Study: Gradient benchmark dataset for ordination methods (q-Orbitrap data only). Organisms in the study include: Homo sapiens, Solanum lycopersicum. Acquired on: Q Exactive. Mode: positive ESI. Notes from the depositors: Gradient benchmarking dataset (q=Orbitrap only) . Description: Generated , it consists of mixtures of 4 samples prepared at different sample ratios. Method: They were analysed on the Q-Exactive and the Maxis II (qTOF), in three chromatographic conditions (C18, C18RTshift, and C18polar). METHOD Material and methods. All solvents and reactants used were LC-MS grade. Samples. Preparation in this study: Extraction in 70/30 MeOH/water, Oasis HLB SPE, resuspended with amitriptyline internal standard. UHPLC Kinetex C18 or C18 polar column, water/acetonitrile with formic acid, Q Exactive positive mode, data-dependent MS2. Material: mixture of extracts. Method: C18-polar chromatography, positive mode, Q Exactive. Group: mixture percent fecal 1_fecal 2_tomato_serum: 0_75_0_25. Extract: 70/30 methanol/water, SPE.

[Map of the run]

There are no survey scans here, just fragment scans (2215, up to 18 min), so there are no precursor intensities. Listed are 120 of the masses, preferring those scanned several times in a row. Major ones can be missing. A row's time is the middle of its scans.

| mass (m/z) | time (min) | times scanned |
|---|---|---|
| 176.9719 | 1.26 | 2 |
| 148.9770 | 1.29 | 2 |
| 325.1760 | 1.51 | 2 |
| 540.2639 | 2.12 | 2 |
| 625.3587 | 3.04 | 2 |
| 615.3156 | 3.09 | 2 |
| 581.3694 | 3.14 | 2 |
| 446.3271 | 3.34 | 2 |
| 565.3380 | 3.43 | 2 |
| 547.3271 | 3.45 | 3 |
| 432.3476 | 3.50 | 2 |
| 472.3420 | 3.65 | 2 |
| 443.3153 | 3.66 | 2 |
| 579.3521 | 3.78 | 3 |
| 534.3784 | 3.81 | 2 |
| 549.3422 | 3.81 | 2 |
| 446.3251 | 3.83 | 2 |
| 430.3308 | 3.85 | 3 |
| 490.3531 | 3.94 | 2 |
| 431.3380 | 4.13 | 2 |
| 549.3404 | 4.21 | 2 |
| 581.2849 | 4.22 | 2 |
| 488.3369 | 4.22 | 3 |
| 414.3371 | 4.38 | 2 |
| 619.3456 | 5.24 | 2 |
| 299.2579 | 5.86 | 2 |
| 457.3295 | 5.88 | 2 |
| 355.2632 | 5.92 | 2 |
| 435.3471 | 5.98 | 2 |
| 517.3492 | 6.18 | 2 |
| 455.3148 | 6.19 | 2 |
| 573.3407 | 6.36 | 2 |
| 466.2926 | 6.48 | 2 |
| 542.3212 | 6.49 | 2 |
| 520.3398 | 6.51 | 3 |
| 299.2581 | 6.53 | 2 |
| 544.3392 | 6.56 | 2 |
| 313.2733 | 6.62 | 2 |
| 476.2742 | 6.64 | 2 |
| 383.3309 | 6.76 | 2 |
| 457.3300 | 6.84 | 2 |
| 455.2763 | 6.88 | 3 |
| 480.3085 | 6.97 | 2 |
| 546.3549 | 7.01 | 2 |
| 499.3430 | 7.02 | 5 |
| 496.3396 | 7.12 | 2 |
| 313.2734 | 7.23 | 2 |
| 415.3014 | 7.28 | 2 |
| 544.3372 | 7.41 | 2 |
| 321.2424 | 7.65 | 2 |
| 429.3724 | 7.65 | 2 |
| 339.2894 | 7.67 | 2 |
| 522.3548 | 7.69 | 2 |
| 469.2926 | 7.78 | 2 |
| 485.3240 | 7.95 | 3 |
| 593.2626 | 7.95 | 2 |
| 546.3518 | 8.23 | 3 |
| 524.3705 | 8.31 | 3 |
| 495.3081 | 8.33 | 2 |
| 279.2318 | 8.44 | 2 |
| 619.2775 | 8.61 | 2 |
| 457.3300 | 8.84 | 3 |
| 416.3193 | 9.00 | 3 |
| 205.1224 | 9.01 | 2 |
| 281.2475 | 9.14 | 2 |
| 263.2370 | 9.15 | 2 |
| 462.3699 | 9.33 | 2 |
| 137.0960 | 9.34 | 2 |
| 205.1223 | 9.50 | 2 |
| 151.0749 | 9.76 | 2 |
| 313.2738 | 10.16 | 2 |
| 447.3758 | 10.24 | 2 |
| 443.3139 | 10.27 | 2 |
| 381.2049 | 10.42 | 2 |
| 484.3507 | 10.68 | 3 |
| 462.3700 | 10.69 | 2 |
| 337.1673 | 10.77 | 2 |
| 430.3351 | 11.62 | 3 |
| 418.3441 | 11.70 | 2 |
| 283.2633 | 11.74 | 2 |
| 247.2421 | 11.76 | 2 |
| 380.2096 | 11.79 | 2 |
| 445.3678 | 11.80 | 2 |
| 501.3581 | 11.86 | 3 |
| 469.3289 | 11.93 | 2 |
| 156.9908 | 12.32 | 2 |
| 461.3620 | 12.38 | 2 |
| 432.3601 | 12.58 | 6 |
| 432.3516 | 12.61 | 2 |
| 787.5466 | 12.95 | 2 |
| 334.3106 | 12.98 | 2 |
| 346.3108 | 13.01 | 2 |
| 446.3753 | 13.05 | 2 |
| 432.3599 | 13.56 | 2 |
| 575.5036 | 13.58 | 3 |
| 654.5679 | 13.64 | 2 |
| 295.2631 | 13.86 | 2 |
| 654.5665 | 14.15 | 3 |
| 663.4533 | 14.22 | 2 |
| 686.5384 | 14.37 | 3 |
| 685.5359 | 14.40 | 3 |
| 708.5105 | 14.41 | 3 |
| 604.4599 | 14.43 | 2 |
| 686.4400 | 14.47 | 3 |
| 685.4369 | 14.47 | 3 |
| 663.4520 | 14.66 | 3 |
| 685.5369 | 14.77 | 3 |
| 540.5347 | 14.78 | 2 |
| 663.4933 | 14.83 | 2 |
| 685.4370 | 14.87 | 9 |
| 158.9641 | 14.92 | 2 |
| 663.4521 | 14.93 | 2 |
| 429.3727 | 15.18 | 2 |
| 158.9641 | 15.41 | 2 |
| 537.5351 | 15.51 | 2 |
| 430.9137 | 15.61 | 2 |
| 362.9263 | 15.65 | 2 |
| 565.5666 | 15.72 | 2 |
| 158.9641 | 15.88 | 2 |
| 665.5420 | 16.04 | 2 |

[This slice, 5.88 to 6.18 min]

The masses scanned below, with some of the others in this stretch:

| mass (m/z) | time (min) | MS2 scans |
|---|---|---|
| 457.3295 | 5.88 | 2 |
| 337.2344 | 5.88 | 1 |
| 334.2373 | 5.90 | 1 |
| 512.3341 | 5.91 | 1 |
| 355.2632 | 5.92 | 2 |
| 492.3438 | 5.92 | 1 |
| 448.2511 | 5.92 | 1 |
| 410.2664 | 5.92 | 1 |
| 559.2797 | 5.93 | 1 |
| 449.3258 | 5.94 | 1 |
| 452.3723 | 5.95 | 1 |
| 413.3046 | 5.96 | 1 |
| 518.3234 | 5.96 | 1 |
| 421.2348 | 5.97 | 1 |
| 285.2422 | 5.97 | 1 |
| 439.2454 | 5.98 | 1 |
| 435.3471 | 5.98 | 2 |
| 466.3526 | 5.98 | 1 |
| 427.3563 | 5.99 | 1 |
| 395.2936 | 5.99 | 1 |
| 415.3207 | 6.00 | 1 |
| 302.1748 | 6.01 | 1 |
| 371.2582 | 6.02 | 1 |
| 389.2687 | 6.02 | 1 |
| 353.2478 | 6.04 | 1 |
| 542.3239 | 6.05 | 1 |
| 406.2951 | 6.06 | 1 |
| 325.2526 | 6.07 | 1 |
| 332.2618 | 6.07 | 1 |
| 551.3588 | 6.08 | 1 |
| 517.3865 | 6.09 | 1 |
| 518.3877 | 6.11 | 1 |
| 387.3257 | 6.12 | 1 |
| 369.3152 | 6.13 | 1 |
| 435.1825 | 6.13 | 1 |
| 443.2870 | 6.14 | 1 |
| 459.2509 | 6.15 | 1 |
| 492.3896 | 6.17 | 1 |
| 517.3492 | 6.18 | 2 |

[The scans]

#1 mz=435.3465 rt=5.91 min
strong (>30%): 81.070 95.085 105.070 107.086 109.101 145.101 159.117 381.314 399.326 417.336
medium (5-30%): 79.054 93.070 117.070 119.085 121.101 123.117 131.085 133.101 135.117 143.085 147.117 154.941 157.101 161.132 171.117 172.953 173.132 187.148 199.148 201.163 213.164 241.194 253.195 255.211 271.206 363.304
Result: The ion is C27H47O4+. Class: Steroids and steroid derivatives.
Assigned peaks:
- 417.336 C27H45O3+ loss of H2O
- 399.326 C27H43O2+ loss of 2 H2O
- 363.304 C27H39+
- 213.164 C16H21+
- 201.163 C15H21+
- 199.148 C15H19+
- 187.148 C14H19+
- 173.132 C13H17+
- 171.117 C13H15+
- 161.132 C12H17+
- 159.117 C12H15+
- 157.101 C12H13+
- 147.117 C11H15+
- 145.101 C11H13+
- 143.085 C11H11+
- 135.117 C10H15+
- 133.101 C10H13+
- 131.085 C10H11+
- 123.117 C9H15+
- 121.101 C9H13+
- 119.085 C9H11+
- 117.070 C9H9+
- 109.101 C8H13+
- 107.086 C8H11+
- 105.070 C8H9+
- 95.085 C7H11+
- 93.070 C7H9+
- 81.070 C6H9+
- 79.054 C6H7+

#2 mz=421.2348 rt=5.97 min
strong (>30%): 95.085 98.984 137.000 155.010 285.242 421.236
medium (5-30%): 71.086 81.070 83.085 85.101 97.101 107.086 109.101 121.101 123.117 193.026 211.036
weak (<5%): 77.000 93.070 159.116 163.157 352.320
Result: The ion is C25H34NaO4+. Another ion of the same compound would help confirm this.
Assigned peaks:
- 421.236 C25H34NaO4+ (precursor)
- 211.036 C11H8NaO3+
- 193.026 C11H6NaO2+
- 159.116 C12H15+
- 123.117 C9H15+
- 121.101 C9H13+
- 109.101 C8H13+
- 107.086 C8H11+
- 97.101 C7H13+
- 95.085 C7H11+
- 93.070 C7H9+
- 85.101 C6H13+
- 83.085 C6H11+
- 81.070 C6H9+
- 71.086 C5H11+

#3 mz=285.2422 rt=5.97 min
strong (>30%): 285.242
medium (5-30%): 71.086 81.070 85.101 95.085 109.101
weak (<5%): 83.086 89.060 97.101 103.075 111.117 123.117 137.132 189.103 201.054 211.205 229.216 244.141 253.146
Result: The ion is C17H33O3+. Class: Glycerolipids.
Assigned peaks:
- 285.242 C17H33O3+ (precursor)
- 229.216 C14H29O2+ loss of C3H4O
- 211.205 C14H27O+ loss of C3H6O2
- 137.132 C10H17+
- 123.117 C9H15+
- 111.117 C8H15+
- 109.101 C8H13+
- 103.075 C5H11O2+
- 97.101 C7H13+
- 95.085 C7H11+
- 85.101 C6H13+
- 83.086 C6H11+
- 81.070 C6H9+
- 71.086 C5H11+

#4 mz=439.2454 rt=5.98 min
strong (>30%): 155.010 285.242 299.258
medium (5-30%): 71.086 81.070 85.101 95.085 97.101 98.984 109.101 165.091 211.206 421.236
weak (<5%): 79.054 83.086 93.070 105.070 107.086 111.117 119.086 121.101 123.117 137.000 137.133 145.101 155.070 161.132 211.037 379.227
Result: The ion is C20H40O8P+. Class: Glycerophospholipids.
Assigned peaks:
- 421.236 C20H38O7P+ loss of H2O
- 299.258 C18H35O3+
- 285.242 C17H33O3+
- 211.206 C14H27O+
- 165.091 C10H13O2+
- 155.010 C3H8O5P+
- 137.000 C3H6O4P+
- 109.101 C8H13+
- 98.984 H4O4P+
- 97.101 C7H13+
- 95.085 C7H11+
- 85.101 C6H13+
- 83.086 C6H11+
- 81.070 C6H9+
- 71.086 C5H11+

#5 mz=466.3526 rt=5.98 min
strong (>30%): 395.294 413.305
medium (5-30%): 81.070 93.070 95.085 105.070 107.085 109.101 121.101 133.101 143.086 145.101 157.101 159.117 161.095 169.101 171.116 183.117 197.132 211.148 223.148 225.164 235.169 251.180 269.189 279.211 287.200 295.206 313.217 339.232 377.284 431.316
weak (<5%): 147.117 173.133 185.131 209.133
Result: The ion is C27H48NO5+. Class: Steroids and steroid derivatives.
Assigned peaks:
- 431.316 C27H43O4+ loss of H2O + NH3
- 413.305 C27H41O3+ loss of 2 H2O + NH3
- 395.294 C27H39O2+
- 377.284 C27H37O+
- 251.180 C19H23+
- 235.169 C15H23O2+
- 225.164 C17H21+
- 223.148 C17H19+
- 211.148 C16H19+
- 209.133 C16H17+
- 197.132 C15H17+
- 185.131 C14H17+
- 183.117 C14H15+
- 173.133 C13H17+
- 171.116 C13H15+
- 169.101 C13H13+
- 161.095 C11H13O+
- 159.117 C12H15+
- 157.101 C12H13+
- 147.117 C11H15+
- 145.101 C11H13+
- 143.086 C11H11+
- 133.101 C10H13+
- 121.101 C9H13+
- 109.101 C8H13+
- 107.085 C8H11+
- 105.070 C8H9+
- 95.085 C7H11+
- 93.070 C7H9+
- 81.070 C6H9+

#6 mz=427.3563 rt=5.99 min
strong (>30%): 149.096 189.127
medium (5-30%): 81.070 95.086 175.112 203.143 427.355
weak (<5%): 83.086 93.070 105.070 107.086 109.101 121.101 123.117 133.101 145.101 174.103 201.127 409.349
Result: The ion is C29H47O2+. Class: Prenol lipids.
Assigned peaks:
- 427.355 C29H47O2+ (precursor)
- 203.143 C14H19O+
- 189.127 C13H17O+
- 175.112 C12H15O+
- 149.096 C10H13O+
- 121.101 C9H13+
- 95.086 C7H11+
- 81.070 C6H9+

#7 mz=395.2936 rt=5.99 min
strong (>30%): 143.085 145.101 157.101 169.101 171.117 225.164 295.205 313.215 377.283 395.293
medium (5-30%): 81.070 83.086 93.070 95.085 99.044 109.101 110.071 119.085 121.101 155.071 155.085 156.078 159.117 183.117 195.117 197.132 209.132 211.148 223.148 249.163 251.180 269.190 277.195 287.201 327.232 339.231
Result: The ion is C27H39O2+. Class: Steroids and steroid derivatives.
Assigned peaks:
- 395.293 C27H39O2+ (precursor)
- 377.283 C27H37O+ loss of H2O
- 339.231 C23H31O2+ loss of C4H8
- 327.232 C22H31O2+ loss of C5H8
- 313.215 C21H29O2+ loss of C6H10
- 295.205 C21H27O+
- 287.201 C19H27O2+
- 277.195 C21H25+
- 269.190 C19H25O+
- 251.180 C19H23+
- 249.163 C19H21+
- 225.164 C17H21+
- 223.148 C17H19+
- 211.148 C16H19+
- 209.132 C16H17+
- 197.132 C15H17+
- 195.117 C15H15+
- 183.117 C14H15+
- 171.117 C13H15+
- 169.101 C13H13+
- 159.117 C12H15+
- 157.101 C12H13+
- 155.085 C12H11+
- 145.101 C11H13+
- 143.085 C11H11+
- 121.101 C9H13+
- 119.085 C9H11+
- 109.101 C8H13+
- 99.044 C5H7O2+
- 95.085 C7H11+
- 93.070 C7H9+
- 83.086 C6H11+
- 81.070 C6H9+

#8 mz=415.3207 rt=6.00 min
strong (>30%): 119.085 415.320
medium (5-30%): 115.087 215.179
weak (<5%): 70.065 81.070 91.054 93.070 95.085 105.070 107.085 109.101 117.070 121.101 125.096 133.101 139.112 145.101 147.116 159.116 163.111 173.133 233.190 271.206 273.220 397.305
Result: The ion is C27H43O3+.
Assigned peaks:
- 415.320 C27H43O3+ (precursor)
- 215.179 C16H23+
- 119.085 C9H11+
- 107.085 C8H11+
- 91.054 C7H7+

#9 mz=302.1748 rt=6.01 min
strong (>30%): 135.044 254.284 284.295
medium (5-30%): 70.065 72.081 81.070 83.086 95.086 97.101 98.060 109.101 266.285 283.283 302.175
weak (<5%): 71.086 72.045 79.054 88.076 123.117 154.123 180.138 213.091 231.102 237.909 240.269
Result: Ion formula probably C18H24NO3+.
Assigned peaks:
- 302.175 C18H24NO3+ (precursor)
- 213.091 C14H13O2+ loss of C4H11NO
- 180.138 C11H18NO+
- 135.044 C8H7O2+
- 109.101 C8H13+
- 98.060 C5H8NO+
- 97.101 C7H13+
- 95.086 C7H11+
- 83.086 C6H11+
- 81.070 C6H9+
- 72.081 C4H10N+
- 70.065 C4H8N+
Possible structures for C18H23NO3 [M+H]+ (probability):
- 23% Piperamide-C7:1, O=C(CCCCC=Cc1ccc2c(c1)OCO2)N1CCCC1
- 4% O=C(C=CCCCCc1ccc2c(c1)OCO2)N1CCCC1
- 73% none of these

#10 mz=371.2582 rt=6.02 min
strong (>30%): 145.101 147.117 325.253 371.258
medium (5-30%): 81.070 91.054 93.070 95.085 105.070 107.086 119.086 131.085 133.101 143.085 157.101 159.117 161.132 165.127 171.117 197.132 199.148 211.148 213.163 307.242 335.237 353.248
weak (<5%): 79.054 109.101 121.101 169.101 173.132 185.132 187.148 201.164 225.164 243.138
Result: The ion is C24H35O3+. Class: Steroids and steroid derivatives.
Assigned peaks:
- 371.258 C24H35O3+ (precursor)
- 353.248 C24H33O2+ loss of H2O
- 335.237 C24H31O+ loss of 2 H2O
- 325.253 C23H33O+ loss of CH2O2
- 307.242 C23H31+ loss of CH2O2 + H2O
- 243.138 C16H19O2+
- 213.163 C16H21+
- 211.148 C16H19+
- 199.148 C15H19+
- 197.132 C15H17+
- 185.132 C14H17+
- 173.132 C13H17+
- 171.117 C13H15+
- 169.101 C13H13+
- 165.127 C11H17O+
- 161.132 C12H17+
- 159.117 C12H15+
- 157.101 C12H13+
- 147.117 C11H15+
- 145.101 C11H13+
- 143.085 C11H11+
- 133.101 C10H13+
- 131.085 C10H11+
- 121.101 C9H13+
- 119.086 C9H11+
- 107.086 C8H11+
- 105.070 C8H9+
- 95.085 C7H11+
- 93.070 C7H9+
- 91.054 C7H7+
- 81.070 C6H9+

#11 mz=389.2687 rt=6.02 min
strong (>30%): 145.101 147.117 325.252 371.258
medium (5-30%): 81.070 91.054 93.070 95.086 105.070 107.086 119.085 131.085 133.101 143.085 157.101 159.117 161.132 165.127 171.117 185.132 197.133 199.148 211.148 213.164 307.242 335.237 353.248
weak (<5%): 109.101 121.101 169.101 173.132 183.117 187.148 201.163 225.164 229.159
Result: The ion is C24H37O4+. Class: Steroids and steroid derivatives.
Assigned peaks:
- 371.258 C24H35O3+ loss of H2O
- 353.248 C24H33O2+ loss of 2 H2O
- 335.237 C24H31O+ loss of 3 H2O
- 325.252 C23H33O+ loss of CH2O2 + H2O
- 307.242 C23H31+
- 229.159 C16H21O+
- 225.164 C17H21+
- 213.164 C16H21+
- 211.148 C16H19+
- 199.148 C15H19+
- 197.133 C15H17+
- 185.132 C14H17+
- 173.132 C13H17+
- 171.117 C13H15+
- 169.101 C13H13+
- 165.127 C11H17O+
- 161.132 C12H17+
- 159.117 C12H15+
- 157.101 C12H13+
- 147.117 C11H15+
- 145.101 C11H13+
- 143.085 C11H11+
- 133.101 C10H13+
- 131.085 C10H11+
- 121.101 C9H13+
- 119.085 C9H11+
- 109.101 C8H13+
- 107.086 C8H11+
- 105.070 C8H9+
- 95.086 C7H11+
- 93.070 C7H9+
- 91.054 C7H7+
- 81.070 C6H9+

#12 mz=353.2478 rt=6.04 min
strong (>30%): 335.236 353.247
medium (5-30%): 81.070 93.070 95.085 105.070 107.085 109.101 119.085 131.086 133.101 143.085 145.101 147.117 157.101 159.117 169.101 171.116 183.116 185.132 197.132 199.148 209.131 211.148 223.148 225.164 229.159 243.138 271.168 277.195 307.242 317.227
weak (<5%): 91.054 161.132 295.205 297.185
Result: The ion is C24H33O2+. Class: Steroids and steroid derivatives. Possibly formed in the source.
Assigned peaks:
- 353.247 C24H33O2+ (precursor)
- 335.236 C24H31O+ loss of H2O
- 307.242 C23H31+ loss of CH2O2
- 297.185 C20H25O2+ loss of C4H8
- 295.205 C21H27O+ loss of C3H6O
- 277.195 C21H25+ loss of C3H8O2
- 271.168 C18H23O2+ loss of C6H10
- 243.138 C16H19O2+
- 229.159 C16H21O+
- 225.164 C17H21+
- 223.148 C17H19+
- 211.148 C16H19+
- 199.148 C15H19+
- 197.132 C15H17+
- 185.132 C14H17+
- 183.116 C14H15+
- 171.116 C13H15+
- 169.101 C13H13+
- 161.132 C12H17+
- 159.117 C12H15+
- 157.101 C12H13+
- 147.117 C11H15+
- 145.101 C11H13+
- 143.085 C11H11+
- 133.101 C10H13+
- 131.086 C10H11+
- 119.085 C9H11+
- 109.101 C8H13+
- 107.085 C8H11+
- 105.070 C8H9+
- 95.085 C7H11+
- 93.070 C7H9+
- 91.054 C7H7+
- 81.070 C6H9+

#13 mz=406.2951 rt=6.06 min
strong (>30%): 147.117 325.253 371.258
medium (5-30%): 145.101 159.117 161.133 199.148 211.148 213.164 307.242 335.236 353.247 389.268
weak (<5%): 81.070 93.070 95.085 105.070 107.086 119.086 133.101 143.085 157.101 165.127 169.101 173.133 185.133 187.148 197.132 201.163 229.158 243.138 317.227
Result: [M+NH4]+ of C24H36O4; a weak lead is 3,12-Diketocholanic acid, CC(CCC(=O)O)C1CCC2C3CCC4CC(=O)CCC4(C)C3CC(=O)C12C or something close to it. Class: Steroids and steroid derivatives.
Assigned peaks:
- 389.268 C24H37O4+ loss of NH3
- 371.258 C24H35O3+ loss of H2O + NH3
- 353.247 C24H33O2+ loss of 2 H2O + NH3
- 335.236 C24H31O+
- 325.253 C23H33O+
- 307.242 C23H31+
- 213.164 C16H21+
- 211.148 C16H19+
- 199.148 C15H19+
- 197.132 C15H17+
- 165.127 C11H17O+
- 161.133 C12H17+
- 159.117 C12H15+
- 157.101 C12H13+
- 147.117 C11H15+
- 145.101 C11H13+
- 133.101 C10H13+
- 119.086 C9H11+
- 107.086 C8H11+
- 105.070 C8H9+
Possible structures for C24H36O4 [M+NH4]+ (probability):
- 27% 3,12-Diketocholanic acid, CC(CCC(=O)O)C1CCC2C3CCC4CC(=O)CCC4(C)C3CC(=O)C12C
- 7% 3,7-Diketocholanic acid, CC(CCC(=O)O)C1CCC2C3C(=O)CC4CC(=O)CCC4(C)C3CCC12C
- 66% none of these

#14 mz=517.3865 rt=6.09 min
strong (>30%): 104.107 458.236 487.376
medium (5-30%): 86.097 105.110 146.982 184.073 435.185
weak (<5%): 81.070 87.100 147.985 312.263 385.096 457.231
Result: Precursor loses CH2O to 487.376. Low-mass fragments fit 104.107 C5H14NO+, 86.097 C5H12N+. Often a marker: 104.107 (choline); isomers are possible.

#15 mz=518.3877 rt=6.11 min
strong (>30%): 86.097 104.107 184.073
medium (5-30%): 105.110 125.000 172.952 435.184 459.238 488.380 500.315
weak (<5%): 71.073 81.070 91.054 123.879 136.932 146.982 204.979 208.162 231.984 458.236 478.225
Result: Low-mass fragments fit 104.107 C5H14NO+, 86.097 C5H12N+. Often a marker: 104.107 (choline); isomers are possible.

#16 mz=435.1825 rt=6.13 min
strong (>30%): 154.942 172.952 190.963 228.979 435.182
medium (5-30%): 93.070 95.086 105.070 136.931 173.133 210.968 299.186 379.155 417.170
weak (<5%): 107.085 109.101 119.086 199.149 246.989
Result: Low-mass fragments fit 105.070 C8H9+, 95.086 C7H11+, 93.070 C7H9+.

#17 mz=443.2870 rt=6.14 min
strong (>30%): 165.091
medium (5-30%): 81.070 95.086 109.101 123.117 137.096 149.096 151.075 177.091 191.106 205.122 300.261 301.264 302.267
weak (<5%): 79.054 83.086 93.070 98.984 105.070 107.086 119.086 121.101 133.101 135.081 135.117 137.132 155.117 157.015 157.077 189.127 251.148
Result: Precursor loses C2H8NO4P to 302.267. Low-mass fragments fit 165.091 C10H13O2+, 151.075 C9H11O2+, 149.096 C10H13O+, 137.096 C9H13O+, 123.117 C9H15+, 109.101 C8H13+, 95.086 C7H11+, 81.070 C6H9+. Candidate ion formulas, none certain: C21H39N4O6+, score 0.10.

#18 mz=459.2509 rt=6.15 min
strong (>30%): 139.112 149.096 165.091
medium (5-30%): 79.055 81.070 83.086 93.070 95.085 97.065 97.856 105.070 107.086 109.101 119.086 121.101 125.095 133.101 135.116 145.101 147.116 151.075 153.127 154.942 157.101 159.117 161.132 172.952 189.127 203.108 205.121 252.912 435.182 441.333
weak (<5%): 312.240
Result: Candidate ion formulas, none certain: C23H40O7P+, score 0.69; C28H36NaO4+, score 0.09. If right, neutral C23H39O7P, [M+H]+. Under C23H40O7P+: fragments: 205.121 C13H17O2+, 189.127 C13H17O+, 165.091 C10H13O2+, 161.132 C12H17+, 159.117 C12H15+, 157.101 C12H13+, 153.127 C10H17O+, 151.075 C9H11O2+, 149.096 C10H13O+, 147.116 C11H15+, 145.101 C11H13+, 139.112 C9H15O+, 135.116 C10H15+, 133.101 C10H13+, 121.101 C9H13+, 119.086 C9H11+, 109.101 C8H13+, 107.086 C8H11+, 105.070 C8H9+, 97.065 C6H9O+, 95.085 C7H11+, 93.070 C7H9+, 83.086 C6H11+, 81.070 C6H9+, 79.055 C6H7+.

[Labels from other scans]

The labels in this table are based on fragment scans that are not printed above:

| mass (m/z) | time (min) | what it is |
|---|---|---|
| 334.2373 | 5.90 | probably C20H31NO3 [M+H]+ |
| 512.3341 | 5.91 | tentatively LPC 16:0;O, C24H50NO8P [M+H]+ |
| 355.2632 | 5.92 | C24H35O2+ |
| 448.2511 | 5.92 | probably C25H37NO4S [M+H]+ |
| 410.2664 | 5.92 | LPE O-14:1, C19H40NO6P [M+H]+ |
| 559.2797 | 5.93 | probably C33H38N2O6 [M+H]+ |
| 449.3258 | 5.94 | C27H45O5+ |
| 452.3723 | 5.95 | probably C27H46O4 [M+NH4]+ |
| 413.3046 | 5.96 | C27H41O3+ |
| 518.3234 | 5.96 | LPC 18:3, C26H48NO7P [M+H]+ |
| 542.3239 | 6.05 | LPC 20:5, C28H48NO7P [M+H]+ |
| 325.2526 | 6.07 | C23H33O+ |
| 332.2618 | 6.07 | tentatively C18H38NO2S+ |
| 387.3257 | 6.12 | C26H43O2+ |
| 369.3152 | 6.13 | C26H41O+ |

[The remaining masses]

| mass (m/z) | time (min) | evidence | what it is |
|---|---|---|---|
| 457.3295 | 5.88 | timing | probably [M+Na]+ of the molecule that gives 452.3723 (C27H46O4) |
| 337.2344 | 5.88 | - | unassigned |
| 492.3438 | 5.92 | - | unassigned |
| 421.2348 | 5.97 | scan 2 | probably C25H34NaO4+ |
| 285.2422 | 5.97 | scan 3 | C17H33O3+ |
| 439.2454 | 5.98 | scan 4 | C20H40O8P+ |
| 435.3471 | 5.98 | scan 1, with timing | probably [M+H]+ of the molecule that gives 452.3723 (C27H46O4) |
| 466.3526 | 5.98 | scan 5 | C27H48NO5+ |
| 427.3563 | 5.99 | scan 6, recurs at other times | C29H47O2+ (perhaps background, or a peak's tail) |
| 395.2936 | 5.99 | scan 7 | C27H39O2+ |
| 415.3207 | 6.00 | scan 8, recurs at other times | C27H43O3+ (perhaps background, or a peak's tail) |
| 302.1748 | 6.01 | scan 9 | tentatively C18H24NO3+ |
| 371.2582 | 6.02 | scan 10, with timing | probably [M+H-H2O]+ of the molecule that gives 406.2951 (tentatively 3,12-Diketocholanic acid or an isomer) |
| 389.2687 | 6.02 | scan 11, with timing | probably [M+H]+ of the molecule that gives 406.2951 (tentatively 3,12-Diketocholanic acid or an isomer) |
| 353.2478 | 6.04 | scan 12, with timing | probably [M+H-2H2O]+ of the molecule that gives 406.2951 (tentatively 3,12-Diketocholanic acid or an isomer) |
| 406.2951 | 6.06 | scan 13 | tentatively 3,12-Diketocholanic acid or an isomer, C24H36O4 [M+NH4]+ |
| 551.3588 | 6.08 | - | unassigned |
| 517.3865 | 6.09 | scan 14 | unassigned |
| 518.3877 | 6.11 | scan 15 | unassigned |
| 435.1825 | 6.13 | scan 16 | unassigned |
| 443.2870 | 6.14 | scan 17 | unassigned |
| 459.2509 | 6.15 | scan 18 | unassigned |
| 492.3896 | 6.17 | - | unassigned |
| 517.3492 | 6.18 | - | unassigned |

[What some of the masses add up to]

- At 5.95 min, 3 masses probably come from one molecule, C27H46O4: 452.3723 [M+NH4]+, 435.3471 [M+H]+ and 457.3295 [M+Na]+.
- At 6.06 min, 4 masses probably come from one molecule, tentatively 3,12-Diketocholanic acid or an isomer (C24H36O4): 406.2951 [M+NH4]+, 389.2687 [M+H]+, 371.2582 [M+H-H2O]+ and 353.2478 [M+H-2H2O]+.